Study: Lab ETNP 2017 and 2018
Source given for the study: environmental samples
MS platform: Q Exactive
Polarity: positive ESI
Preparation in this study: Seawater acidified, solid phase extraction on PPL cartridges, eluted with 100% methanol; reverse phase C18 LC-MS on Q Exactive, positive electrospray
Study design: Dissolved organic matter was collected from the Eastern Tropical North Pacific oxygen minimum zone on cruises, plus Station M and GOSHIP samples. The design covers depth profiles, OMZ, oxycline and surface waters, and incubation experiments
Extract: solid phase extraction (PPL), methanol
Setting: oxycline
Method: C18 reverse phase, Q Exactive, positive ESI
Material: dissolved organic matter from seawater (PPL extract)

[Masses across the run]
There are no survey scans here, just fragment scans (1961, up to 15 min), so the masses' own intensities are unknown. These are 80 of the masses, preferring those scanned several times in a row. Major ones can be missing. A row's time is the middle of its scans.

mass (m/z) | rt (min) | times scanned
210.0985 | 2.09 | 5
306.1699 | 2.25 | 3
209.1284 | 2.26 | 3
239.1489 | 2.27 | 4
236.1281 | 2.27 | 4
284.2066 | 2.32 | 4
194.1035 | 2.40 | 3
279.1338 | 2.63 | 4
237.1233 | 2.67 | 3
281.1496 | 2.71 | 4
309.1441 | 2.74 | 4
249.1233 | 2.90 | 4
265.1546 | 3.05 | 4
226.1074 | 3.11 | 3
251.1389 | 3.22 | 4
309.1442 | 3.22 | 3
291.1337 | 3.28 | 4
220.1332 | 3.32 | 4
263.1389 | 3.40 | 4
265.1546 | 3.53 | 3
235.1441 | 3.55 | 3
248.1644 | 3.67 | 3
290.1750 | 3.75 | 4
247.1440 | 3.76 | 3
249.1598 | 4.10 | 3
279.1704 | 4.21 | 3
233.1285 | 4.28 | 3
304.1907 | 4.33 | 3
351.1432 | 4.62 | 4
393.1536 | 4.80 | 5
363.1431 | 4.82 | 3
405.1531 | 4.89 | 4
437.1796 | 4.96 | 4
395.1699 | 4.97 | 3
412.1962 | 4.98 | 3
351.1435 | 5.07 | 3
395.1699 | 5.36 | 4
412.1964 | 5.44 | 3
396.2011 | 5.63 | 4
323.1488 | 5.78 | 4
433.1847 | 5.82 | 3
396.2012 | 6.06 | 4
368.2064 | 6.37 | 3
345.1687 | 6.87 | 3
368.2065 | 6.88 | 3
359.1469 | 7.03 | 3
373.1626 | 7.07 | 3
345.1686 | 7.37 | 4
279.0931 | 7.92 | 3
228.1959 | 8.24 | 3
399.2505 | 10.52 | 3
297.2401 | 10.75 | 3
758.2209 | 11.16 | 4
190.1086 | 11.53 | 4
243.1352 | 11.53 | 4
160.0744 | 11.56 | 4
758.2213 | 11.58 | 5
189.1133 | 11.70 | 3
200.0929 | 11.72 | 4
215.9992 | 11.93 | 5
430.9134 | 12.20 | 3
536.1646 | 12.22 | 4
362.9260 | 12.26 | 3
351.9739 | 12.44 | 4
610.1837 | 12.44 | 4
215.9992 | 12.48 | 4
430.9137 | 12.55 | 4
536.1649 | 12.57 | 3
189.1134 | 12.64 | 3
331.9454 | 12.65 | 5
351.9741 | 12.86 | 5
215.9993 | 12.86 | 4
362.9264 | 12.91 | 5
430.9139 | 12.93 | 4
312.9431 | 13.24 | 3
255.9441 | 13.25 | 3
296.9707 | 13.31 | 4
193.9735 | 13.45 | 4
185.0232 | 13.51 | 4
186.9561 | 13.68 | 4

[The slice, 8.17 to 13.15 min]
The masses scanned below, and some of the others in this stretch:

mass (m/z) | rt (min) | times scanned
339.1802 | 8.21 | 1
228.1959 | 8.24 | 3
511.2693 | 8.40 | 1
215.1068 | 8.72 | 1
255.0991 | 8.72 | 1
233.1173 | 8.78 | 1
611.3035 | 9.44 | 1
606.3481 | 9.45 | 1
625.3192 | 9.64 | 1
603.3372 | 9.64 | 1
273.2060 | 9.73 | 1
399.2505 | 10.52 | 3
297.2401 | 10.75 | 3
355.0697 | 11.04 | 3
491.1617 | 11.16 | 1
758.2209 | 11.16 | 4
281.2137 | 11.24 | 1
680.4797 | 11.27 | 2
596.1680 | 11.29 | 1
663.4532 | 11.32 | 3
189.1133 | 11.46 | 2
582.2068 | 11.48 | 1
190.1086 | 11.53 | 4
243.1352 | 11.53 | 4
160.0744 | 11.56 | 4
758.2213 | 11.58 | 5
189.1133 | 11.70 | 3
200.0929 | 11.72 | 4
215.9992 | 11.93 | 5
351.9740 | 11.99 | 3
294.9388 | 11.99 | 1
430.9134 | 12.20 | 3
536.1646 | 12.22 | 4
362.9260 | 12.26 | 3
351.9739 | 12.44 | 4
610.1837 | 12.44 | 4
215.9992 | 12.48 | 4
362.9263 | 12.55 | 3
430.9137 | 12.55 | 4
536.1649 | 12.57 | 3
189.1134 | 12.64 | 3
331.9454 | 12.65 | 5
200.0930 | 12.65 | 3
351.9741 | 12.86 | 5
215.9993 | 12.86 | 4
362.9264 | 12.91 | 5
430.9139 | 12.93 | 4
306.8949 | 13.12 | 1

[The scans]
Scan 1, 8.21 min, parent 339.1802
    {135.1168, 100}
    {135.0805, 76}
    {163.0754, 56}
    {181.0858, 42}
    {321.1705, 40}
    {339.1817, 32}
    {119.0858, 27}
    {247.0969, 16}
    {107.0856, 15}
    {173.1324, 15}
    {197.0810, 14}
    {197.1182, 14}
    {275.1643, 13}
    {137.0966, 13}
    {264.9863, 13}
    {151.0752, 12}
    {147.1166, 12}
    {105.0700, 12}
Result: Ion C18H27O6+, likely [M+H]+ of C18H26O6; structure open. Estimated probability 0.84.
Annotated peaks: 105.0700: C8H9+; 107.0856: C8H11+; 119.0858: C9H11+; 135.0805: C9H11O+; 135.1168: C10H15+; 137.0966: C9H13O+; 147.1166: C11H15+; 151.0752: C9H11O2+; 163.0754: C10H11O2+; 173.1324: C13H17+; 181.0858: C10H13O3+; 197.0810: C10H13O4+; 197.1182: C11H17O3+; 275.1643: C17H23O3+ (CH2O2 + H2O lost); 321.1705: C18H25O5+ (H2O lost); 339.1817: C18H27O6+ precursor

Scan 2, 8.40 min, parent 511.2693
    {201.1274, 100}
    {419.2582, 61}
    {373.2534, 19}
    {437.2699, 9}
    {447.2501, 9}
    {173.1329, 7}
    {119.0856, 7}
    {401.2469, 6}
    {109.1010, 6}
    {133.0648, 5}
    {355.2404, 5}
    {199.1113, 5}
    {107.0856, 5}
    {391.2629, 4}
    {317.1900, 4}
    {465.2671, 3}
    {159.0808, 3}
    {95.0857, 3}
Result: Ion formula probably C30H39O7+. Estimated probability 0.84.
Annotated peaks: 107.0856: C8H11+; 109.1010: C8H13+; 119.0856: C9H11+; 133.0648: C9H9O+; 173.1329: C13H17+; 199.1113: C14H15O+; 201.1274: C14H17O+; 373.2534: C27H33O+; 391.2629: C27H35O2+; 401.2469: C28H33O2+; 419.2582: C28H35O3+ (C2H4O4 lost); 437.2699: C28H37O4+ (C2H2O3 lost)

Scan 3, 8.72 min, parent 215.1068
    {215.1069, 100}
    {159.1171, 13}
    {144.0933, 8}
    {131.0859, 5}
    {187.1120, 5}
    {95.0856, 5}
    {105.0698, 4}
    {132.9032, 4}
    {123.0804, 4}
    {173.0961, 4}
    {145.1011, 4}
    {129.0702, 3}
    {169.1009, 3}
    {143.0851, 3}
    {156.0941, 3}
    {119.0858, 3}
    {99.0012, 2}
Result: Ion formula C14H15O2+; adduct and structure open. Estimated probability 1.00.
Annotated peaks: 95.0856: C7H11+; 105.0698: C8H9+; 119.0858: C9H11+ (C5H4O2 lost); 123.0804: C8H11O+ (C6H4O lost); 129.0702: C10H9+ (C4H6O2 lost); 131.0859: C10H11+ (C4H4O2 lost); 143.0851: C11H11+ (C3H4O2 lost); 144.0933: C11H12+•; 145.1011: C11H13+ (C3H2O2 lost); 156.0941: C12H12+•; 159.1171: C12H15+ (C2O2 lost); 169.1009: C13H13+ (CH2O2 lost); 173.0961: C12H13O+ (C2H2O lost); 187.1120: C13H15O+ (CO lost); 215.1069: C14H15O2+ precursor

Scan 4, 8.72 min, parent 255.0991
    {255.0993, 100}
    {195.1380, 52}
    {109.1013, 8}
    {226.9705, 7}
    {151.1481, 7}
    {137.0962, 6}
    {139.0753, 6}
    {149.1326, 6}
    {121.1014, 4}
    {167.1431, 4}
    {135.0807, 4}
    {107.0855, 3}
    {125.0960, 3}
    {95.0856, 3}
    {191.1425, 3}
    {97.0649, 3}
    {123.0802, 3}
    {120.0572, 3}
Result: Ion C14H16NaO3+, likely [M+Na]+ of C14H16O3; structure open.

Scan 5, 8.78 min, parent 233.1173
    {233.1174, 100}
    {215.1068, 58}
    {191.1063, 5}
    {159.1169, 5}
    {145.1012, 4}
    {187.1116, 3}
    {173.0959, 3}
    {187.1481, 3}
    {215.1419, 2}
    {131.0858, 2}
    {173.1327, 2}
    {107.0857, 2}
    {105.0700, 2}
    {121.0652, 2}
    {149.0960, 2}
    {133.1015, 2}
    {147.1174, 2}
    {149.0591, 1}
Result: Elutes with scan 4, and together they fit one molecule, C14H16O3, as [M+Na]+ there and [M+H]+ here. That would make the ion C14H17O3+.
Annotated peaks: 145.1012: C11H13+ (C3H4O3 lost); 159.1169: C12H15+ (C2H2O3 lost); 173.0959: C12H13O+ (C2H4O2 lost); 187.1116: C13H15O+ (CH2O2 lost); 191.1063: C12H15O2+ (C2H2O lost); 215.1068: C14H15O2+ (H2O lost); 233.1174: C14H17O3+ precursor

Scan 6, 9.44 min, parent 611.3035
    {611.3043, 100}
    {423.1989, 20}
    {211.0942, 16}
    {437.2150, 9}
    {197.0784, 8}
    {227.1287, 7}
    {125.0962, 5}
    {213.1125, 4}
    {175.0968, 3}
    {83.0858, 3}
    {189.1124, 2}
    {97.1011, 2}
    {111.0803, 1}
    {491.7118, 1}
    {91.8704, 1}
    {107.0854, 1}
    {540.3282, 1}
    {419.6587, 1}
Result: Ion formula probably C29H48NaO12+.
Annotated peaks: 83.0858: C6H11+; 97.1011: C7H13+; 107.0854: C8H11+; 111.0803: C7H11O+; 125.0962: C8H13O+; 175.0968: C8H15O4+; 189.1124: C9H17O4+; 197.0784: C8H14NaO4+; 211.0942: C9H16NaO4+; 213.1125: C11H17O4+; 227.1287: C12H19O4+; 423.1989: C20H32NaO8+; 437.2150: C21H34NaO8+; 611.3043: C29H48NaO12+ precursor

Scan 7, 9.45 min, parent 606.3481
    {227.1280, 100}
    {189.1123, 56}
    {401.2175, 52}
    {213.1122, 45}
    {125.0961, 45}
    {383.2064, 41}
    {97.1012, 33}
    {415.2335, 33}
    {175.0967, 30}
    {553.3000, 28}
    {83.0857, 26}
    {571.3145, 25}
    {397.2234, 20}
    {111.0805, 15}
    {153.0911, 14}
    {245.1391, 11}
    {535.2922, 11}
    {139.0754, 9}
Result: Ion formula probably C29H52NO12+.
Annotated peaks: 83.0857: C6H11+; 97.1012: C7H13+; 111.0805: C7H11O+; 125.0961: C8H13O+; 139.0754: C8H11O2+; 153.0911: C9H13O2+; 175.0967: C8H15O4+; 189.1123: C9H17O4+; 213.1122: C11H17O4+; 227.1280: C12H19O4+; 245.1391: C12H21O5+; 383.2064: C20H31O7+; 397.2234: C21H33O7+; 401.2175: C20H33O8+; 415.2335: C21H35O8+; 535.2922: C29H43O9+; 553.3000: C29H45O10+ (2 H2O + NH3 lost)

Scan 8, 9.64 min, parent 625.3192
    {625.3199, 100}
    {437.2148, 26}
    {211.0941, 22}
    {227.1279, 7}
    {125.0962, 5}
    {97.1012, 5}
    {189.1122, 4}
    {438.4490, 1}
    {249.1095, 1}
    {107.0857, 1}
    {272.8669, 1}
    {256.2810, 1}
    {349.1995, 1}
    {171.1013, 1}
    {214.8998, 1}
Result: Ion formula probably C30H50NaO12+.
Annotated peaks: 97.1012: C7H13+; 125.0962: C8H13O+; 189.1122: C9H17O4+; 211.0941: C9H16NaO4+; 227.1279: C12H19O4+; 437.2148: C21H34NaO8+; 625.3199: C30H50NaO12+ precursor

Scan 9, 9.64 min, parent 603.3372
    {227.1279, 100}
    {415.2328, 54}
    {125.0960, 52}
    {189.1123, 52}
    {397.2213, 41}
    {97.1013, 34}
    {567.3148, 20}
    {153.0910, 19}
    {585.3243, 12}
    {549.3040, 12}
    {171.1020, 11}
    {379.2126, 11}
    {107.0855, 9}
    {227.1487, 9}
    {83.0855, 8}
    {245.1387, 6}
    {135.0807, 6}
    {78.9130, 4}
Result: Ion formula probably C30H51O12+.
Annotated peaks: 83.0855: C6H11+; 97.1013: C7H13+; 107.0855: C8H11+; 125.0960: C8H13O+; 135.0807: C9H11O+; 153.0910: C9H13O2+; 171.1020: C9H15O3+; 189.1123: C9H17O4+; 227.1279: C12H19O4+; 245.1387: C12H21O5+; 379.2126: C21H31O6+; 397.2213: C21H33O7+; 415.2328: C21H35O8+; 567.3148: C30H47O10+ (2 H2O lost)

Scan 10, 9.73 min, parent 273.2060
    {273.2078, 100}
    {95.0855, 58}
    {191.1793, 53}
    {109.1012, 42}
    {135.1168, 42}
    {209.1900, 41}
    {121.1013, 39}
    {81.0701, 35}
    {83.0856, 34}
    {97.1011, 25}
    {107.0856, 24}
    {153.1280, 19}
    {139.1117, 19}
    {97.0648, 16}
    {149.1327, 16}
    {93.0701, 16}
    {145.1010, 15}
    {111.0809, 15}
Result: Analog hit: FA 14:1 methyl ester | [M+H]+ | delta +31.9898 | +O2. (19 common, 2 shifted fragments) So [M+H]+ of C15H28O4. The scaffold is a hypothesis.
Annotated peaks: 93.0701: C7H9+; 95.0855: C7H11+; 97.0648: C6H9O+; 97.1011: C7H13+; 107.0856: C8H11+; 109.1012: C8H13+; 111.0809: C7H11O+; 121.1013: C9H13+; 135.1168: C10H15+; 139.1117: C9H15O+; 149.1327: C11H17+; 153.1280: C10H17O+; 191.1793: C14H23+; 209.1900: C14H25O+ (CH2O2 + H2O lost); 273.2078: C15H29O4+ precursor

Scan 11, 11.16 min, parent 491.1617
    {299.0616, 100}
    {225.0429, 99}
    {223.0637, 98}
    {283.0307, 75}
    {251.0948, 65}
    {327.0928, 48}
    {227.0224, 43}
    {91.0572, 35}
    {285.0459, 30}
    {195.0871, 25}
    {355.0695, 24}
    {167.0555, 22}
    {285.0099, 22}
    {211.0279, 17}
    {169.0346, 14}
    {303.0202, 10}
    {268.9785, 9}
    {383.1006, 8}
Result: Likely siloxane background ion. Estimated probability 0.95.

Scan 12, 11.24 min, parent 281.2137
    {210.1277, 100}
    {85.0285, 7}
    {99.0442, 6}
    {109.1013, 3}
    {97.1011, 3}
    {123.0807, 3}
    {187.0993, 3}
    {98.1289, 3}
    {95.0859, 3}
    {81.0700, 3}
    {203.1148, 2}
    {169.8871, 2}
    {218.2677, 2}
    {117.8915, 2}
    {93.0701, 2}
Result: No formula scored well. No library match.

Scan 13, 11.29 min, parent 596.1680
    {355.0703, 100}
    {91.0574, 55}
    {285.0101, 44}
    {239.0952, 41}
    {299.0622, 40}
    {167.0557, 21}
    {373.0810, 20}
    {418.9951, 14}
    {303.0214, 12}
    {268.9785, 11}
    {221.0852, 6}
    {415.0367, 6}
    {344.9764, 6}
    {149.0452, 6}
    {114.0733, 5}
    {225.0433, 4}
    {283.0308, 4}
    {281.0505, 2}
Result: Likely siloxane background ion. Estimated probability 0.95.

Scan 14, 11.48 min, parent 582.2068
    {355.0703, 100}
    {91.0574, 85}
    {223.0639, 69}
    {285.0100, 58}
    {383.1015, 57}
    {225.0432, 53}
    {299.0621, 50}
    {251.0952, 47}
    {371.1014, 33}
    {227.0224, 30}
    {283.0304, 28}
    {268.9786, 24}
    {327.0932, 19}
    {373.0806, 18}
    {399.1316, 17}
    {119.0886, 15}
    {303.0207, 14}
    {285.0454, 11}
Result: Likely siloxane background ion. Estimated probability 0.95.

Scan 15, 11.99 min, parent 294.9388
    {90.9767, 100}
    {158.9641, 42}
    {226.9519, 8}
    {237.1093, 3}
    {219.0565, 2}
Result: Likely salt cluster ion. Estimated probability 0.80.

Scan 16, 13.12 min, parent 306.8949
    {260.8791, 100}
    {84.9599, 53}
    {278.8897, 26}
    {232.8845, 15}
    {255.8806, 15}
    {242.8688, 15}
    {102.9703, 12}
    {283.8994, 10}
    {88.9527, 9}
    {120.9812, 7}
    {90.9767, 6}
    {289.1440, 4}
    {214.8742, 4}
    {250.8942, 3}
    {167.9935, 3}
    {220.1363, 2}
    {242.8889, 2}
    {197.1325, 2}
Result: Likely inorganic or metal-containing ion. Estimated probability 0.80.

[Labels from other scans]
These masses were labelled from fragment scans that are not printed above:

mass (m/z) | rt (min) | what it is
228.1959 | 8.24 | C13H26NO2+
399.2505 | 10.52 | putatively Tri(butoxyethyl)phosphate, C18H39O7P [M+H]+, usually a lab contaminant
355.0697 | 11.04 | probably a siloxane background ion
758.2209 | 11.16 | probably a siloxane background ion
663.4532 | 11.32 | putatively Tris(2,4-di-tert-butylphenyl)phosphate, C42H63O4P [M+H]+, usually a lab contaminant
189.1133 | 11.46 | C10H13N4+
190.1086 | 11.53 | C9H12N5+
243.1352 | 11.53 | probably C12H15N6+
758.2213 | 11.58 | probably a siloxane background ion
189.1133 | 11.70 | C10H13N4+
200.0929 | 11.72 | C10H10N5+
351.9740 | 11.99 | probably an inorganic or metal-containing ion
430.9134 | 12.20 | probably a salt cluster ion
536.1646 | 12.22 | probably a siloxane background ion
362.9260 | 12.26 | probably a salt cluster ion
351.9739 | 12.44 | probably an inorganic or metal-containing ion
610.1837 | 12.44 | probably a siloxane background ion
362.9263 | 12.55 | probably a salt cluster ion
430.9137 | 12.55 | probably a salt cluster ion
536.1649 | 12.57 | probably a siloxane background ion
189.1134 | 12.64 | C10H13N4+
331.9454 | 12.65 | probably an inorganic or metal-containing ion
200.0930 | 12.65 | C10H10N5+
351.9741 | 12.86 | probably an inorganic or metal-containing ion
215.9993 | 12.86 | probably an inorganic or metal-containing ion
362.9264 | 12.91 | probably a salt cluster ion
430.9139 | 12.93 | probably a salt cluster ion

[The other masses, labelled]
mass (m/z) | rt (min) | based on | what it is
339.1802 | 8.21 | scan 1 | probably C18H26O6 [M+H]+
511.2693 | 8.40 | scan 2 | tentatively C30H39O7+
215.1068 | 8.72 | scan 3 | C14H15O2+
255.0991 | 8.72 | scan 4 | probably C14H16O3 [M+Na]+
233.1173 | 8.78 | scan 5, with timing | probably [M+H]+ of the molecule that gives 255.0991 (C14H16O3)
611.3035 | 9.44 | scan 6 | tentatively C29H48NaO12+
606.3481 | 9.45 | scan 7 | tentatively C29H52NO12+
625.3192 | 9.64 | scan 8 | tentatively C30H50NaO12+
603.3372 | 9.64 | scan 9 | tentatively C30H51O12+
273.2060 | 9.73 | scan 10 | probably C15H28O4 [M+H]+
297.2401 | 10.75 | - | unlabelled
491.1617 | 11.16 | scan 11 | probably a siloxane background ion
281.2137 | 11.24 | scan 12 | unlabelled
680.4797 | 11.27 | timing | probably [M+NH4]+ of the molecule that gives 663.4532 (putatively Tris(2,4-di-tert-butylphenyl)phosphate), usually a lab contaminant
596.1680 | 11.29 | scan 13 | probably a siloxane background ion
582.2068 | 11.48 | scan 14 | probably a siloxane background ion
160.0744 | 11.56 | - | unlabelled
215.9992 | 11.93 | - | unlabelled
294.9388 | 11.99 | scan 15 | probably a salt cluster ion
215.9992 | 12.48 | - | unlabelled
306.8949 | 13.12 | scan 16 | probably an inorganic or metal-containing ion

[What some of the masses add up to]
- At 8.72 min, 2 masses probably come from one molecule, C14H16O3: 255.0991 [M+Na]+ and 233.1173 [M+H]+.
- At 11.32 min, 2 masses probably come from one molecule, putatively Tris(2,4-di-tert-butylphenyl)phosphate (C42H63O4P), usually a lab contaminant: 663.4532 [M+H]+ and 680.4797 [M+NH4]+.